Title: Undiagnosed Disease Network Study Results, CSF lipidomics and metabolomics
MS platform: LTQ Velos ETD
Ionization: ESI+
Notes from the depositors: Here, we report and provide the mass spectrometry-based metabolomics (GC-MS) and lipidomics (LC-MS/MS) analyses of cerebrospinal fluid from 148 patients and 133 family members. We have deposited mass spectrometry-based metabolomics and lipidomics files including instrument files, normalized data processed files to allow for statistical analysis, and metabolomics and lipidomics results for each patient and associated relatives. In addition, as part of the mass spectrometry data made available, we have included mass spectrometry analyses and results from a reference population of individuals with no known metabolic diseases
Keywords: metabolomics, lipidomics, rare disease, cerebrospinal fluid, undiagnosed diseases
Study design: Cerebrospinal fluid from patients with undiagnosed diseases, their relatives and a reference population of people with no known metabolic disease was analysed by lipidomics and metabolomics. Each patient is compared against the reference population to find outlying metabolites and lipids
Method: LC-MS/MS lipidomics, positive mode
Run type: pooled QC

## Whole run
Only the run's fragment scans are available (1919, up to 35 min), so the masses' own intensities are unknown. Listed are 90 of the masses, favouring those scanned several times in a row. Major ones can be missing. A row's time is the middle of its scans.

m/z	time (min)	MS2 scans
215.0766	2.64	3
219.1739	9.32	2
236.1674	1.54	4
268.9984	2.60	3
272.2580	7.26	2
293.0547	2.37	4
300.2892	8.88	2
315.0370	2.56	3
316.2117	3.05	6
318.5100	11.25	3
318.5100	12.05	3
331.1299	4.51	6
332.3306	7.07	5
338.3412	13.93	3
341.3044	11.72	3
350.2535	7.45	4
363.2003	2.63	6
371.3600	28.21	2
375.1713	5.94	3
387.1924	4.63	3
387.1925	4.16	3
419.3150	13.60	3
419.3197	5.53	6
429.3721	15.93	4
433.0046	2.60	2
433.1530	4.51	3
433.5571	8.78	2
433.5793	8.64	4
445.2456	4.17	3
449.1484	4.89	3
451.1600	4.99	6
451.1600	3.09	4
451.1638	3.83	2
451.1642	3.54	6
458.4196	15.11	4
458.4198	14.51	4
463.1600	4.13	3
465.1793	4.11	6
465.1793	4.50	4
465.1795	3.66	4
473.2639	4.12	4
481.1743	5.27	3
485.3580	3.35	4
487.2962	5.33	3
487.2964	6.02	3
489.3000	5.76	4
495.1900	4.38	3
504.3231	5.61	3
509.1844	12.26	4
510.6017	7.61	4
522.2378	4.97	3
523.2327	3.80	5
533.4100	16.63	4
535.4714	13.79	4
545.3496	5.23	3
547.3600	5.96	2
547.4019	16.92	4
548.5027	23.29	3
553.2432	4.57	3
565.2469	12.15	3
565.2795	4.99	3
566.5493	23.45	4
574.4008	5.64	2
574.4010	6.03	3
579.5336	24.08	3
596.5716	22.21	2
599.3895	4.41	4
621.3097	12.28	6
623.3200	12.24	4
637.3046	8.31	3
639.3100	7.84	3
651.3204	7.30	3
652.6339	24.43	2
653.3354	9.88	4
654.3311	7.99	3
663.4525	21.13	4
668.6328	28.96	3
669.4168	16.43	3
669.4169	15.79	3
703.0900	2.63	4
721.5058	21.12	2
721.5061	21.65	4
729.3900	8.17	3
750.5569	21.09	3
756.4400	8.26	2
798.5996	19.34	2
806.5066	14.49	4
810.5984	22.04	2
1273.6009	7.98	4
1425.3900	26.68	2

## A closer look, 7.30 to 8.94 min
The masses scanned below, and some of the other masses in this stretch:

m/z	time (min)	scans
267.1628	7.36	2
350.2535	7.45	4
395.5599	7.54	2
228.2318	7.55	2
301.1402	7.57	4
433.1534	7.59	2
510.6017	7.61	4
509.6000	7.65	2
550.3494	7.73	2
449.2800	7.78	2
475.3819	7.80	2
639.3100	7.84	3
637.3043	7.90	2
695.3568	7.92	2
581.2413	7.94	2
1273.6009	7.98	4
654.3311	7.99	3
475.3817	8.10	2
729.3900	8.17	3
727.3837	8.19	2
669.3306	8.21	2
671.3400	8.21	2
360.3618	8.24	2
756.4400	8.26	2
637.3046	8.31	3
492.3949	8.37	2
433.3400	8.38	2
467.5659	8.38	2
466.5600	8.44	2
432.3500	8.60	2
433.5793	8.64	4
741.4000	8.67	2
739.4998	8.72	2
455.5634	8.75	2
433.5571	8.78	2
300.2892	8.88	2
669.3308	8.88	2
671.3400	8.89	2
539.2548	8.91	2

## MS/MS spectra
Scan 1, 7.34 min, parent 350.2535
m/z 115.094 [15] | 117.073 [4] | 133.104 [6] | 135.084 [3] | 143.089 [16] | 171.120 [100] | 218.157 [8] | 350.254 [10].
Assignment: Tentative formulas, best first: C18H40NOS2+ 0.13.

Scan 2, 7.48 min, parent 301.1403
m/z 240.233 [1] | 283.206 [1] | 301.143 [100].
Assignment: Ion formula C16H22NaO4+; adduct and structure open. This ion alone may not settle the call.

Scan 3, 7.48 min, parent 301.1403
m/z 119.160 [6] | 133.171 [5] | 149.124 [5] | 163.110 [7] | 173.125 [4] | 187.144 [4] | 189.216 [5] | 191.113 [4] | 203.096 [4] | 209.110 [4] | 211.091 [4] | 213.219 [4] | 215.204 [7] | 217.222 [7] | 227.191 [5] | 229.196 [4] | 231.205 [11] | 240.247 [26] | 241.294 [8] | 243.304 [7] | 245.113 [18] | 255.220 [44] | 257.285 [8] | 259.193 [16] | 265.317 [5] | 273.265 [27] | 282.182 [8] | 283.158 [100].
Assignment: Tentative composition C16H22NaO4+.

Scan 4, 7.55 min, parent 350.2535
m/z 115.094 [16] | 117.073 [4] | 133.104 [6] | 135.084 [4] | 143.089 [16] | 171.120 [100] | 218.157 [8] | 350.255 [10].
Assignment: Tentative formulas, best first: C18H40NOS2+ 0.15.

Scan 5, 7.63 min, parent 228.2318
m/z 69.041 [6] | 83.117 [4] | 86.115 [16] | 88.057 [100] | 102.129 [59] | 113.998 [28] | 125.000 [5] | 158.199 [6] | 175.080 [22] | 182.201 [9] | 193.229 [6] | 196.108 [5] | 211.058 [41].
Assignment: Tentative composition C14H30NO+. A better scan would help confirm this.

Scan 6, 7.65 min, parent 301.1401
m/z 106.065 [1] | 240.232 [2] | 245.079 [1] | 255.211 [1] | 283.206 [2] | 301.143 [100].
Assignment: Tentative composition C16H22NaO4+. A better scan would help confirm this.

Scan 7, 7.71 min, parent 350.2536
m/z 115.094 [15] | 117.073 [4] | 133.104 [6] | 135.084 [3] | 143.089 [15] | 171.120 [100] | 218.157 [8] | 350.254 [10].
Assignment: Tentative formulas, best first: C18H40NOS2+ 0.17.

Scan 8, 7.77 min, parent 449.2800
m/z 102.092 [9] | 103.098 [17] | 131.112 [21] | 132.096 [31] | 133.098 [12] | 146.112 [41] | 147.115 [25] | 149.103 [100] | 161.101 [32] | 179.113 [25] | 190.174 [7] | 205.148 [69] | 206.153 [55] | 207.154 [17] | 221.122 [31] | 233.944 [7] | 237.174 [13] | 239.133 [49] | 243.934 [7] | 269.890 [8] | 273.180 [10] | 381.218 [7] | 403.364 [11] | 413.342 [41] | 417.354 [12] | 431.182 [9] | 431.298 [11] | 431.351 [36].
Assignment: Fragments with one fitting formula: 103.098 C3H11N4+, 102.092 C5H12NO+.

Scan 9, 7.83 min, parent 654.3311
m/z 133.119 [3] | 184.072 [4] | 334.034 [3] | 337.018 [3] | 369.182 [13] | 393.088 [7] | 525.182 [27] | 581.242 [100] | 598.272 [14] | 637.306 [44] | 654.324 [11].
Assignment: Tentative composition C33H54NO8P2+. Estimated probability 0.58.
Peaks: 369.182 = C19H30O5P+ | 581.242 = C29H43O8P2+ (loss of C4H11N) | 637.306 = C33H51O8P2+ (loss of NH3)
Structure candidates for C33H50O8P2 [M+NH4]+, most likely first: 0.33 CC(C)(C)c1ccc(OP2(=O)OCC3(CO2)COP(=O)(Oc2ccc(C(C)(C)C)cc2C(C)(C)C)OC3)c(C(C)(C)C)c1 | 0.67 not listed

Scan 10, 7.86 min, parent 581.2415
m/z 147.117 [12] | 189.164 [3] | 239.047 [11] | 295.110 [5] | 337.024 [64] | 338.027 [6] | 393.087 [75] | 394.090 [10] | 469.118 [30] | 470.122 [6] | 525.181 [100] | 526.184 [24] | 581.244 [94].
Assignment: Neutral losses: C4H8 to 525.181. Fragments with one fitting formula: 147.117 C11H15+.

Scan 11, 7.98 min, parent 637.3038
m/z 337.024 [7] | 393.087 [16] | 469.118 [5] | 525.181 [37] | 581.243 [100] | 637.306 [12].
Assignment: Tentative composition C33H51O8P2+. This ion alone may not settle the call. Estimated probability 0.70.
Peaks: 337.024 = C11H15O8P2+ | 393.087 = C15H23O8P2+ | 469.118 = C21H27O8P2+ | 525.181 = C25H35O8P2+ | 581.243 = C29H43O8P2+ (loss of C4H8) | 637.306 = C33H51O8P2+ precursor

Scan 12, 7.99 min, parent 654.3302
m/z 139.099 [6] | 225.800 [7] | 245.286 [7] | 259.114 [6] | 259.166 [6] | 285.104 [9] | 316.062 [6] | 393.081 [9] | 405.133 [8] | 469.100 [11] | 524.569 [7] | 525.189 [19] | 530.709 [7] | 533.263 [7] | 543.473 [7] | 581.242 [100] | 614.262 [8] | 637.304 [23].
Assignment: C33H54NO8P2+; most likely C33H50O8P2 as [M+NH4]+. No structure assigned. A better scan would help confirm this. Estimated probability 0.75.
Peaks: 581.242 = C29H43O8P2+ (loss of C4H11N) | 637.304 = C33H51O8P2+ (loss of NH3)
Structure candidates for C33H50O8P2 [M+NH4]+, most likely first: 0.28 CC(C)(C)c1ccc(OP2(=O)OCC3(CO2)COP(=O)(Oc2ccc(C(C)(C)C)cc2C(C)(C)C)OC3)c(C(C)(C)C)c1 | 0.72 not listed

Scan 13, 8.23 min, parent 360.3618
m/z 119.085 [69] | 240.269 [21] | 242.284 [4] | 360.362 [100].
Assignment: Tentatively (4-ethylphenyl)methyl-dimethyl-tetradecylazanium, CCCCCCCCCCCCCC[N+](C)(C)Cc1ccc(CC)cc1 or a related isomer (C25H46N, [M]+). Estimated probability 0.62. Likely class: Benzene and substituted derivatives.
Peaks: 119.085 = C9H11+ | 240.269 = C16H34N+ | 242.284 = C16H36N+ | 360.362 = C25H46N+ precursor

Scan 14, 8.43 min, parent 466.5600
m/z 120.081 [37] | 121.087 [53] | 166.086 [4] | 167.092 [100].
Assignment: Fragments with one fitting formula: 167.092 C7H11N4O+, 120.081 C8H10N+.

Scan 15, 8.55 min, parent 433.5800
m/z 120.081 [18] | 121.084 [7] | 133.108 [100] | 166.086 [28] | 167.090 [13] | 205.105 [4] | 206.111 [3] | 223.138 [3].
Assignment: Fragments with one fitting formula: 166.086 C9H12NO2+, 120.081 C8H10N+.

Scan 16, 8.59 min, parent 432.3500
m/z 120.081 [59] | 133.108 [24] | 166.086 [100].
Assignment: Fragments with one fitting formula: 166.086 C9H12NO2+, 120.081 C8H10N+. Tentative formulas, best first: C24H50NO3S+ 0.70. If right, neutral C24H49NO3S, [M+H]+.

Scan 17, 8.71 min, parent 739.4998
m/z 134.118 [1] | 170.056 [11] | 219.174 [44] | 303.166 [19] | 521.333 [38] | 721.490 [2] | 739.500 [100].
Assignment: Fragments with one fitting formula: 170.056 C6H8N3O3+. Tentative formulas, best first: C42H67N4O7+ 0.26.

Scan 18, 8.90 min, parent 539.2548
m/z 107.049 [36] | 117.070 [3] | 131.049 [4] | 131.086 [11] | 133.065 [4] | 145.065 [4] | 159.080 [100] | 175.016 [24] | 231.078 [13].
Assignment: Tentative formulas, best first: C31H40O6P+ 0.52. If right, neutral C31H39O6P, [M+H]+. Assuming C31H40O6P+: assigned ions: 231.078 C10H16O4P+, 175.016 C6H8O4P+, 159.080 C11H11O+, 131.086 C10H11+, 107.049 C7H7O+.

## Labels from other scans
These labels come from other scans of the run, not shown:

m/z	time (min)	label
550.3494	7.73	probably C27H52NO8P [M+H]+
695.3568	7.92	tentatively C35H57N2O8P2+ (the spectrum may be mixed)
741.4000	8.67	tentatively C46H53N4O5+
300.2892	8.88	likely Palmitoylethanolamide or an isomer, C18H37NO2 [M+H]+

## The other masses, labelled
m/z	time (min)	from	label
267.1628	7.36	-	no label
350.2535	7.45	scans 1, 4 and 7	no label
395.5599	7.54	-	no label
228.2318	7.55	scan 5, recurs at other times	tentatively C14H30NO+ (perhaps background, or a peak's tail)
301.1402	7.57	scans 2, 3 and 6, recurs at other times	probably C16H22NaO4+ (perhaps background, or a peak's tail)
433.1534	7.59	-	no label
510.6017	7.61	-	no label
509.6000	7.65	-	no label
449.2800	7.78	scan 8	no label
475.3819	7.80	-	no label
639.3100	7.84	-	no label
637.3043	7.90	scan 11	tentatively C33H51O8P2+
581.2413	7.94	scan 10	no label
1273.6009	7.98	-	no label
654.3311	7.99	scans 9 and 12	probably C33H50O8P2 [M+NH4]+
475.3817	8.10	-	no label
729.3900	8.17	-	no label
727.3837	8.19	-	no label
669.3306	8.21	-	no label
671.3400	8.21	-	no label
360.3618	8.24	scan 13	tentatively (4-ethylphenyl)methyl-dimethyl-tetradecylazanium or an isomer, C25H46N [M]+, usually a lab contaminant
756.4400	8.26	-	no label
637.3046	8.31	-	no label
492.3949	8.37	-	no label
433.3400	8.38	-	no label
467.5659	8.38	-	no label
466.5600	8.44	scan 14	no label
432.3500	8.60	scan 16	no label
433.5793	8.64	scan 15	no label
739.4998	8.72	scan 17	no label
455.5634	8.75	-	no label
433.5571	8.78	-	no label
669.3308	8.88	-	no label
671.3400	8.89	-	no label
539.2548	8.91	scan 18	no label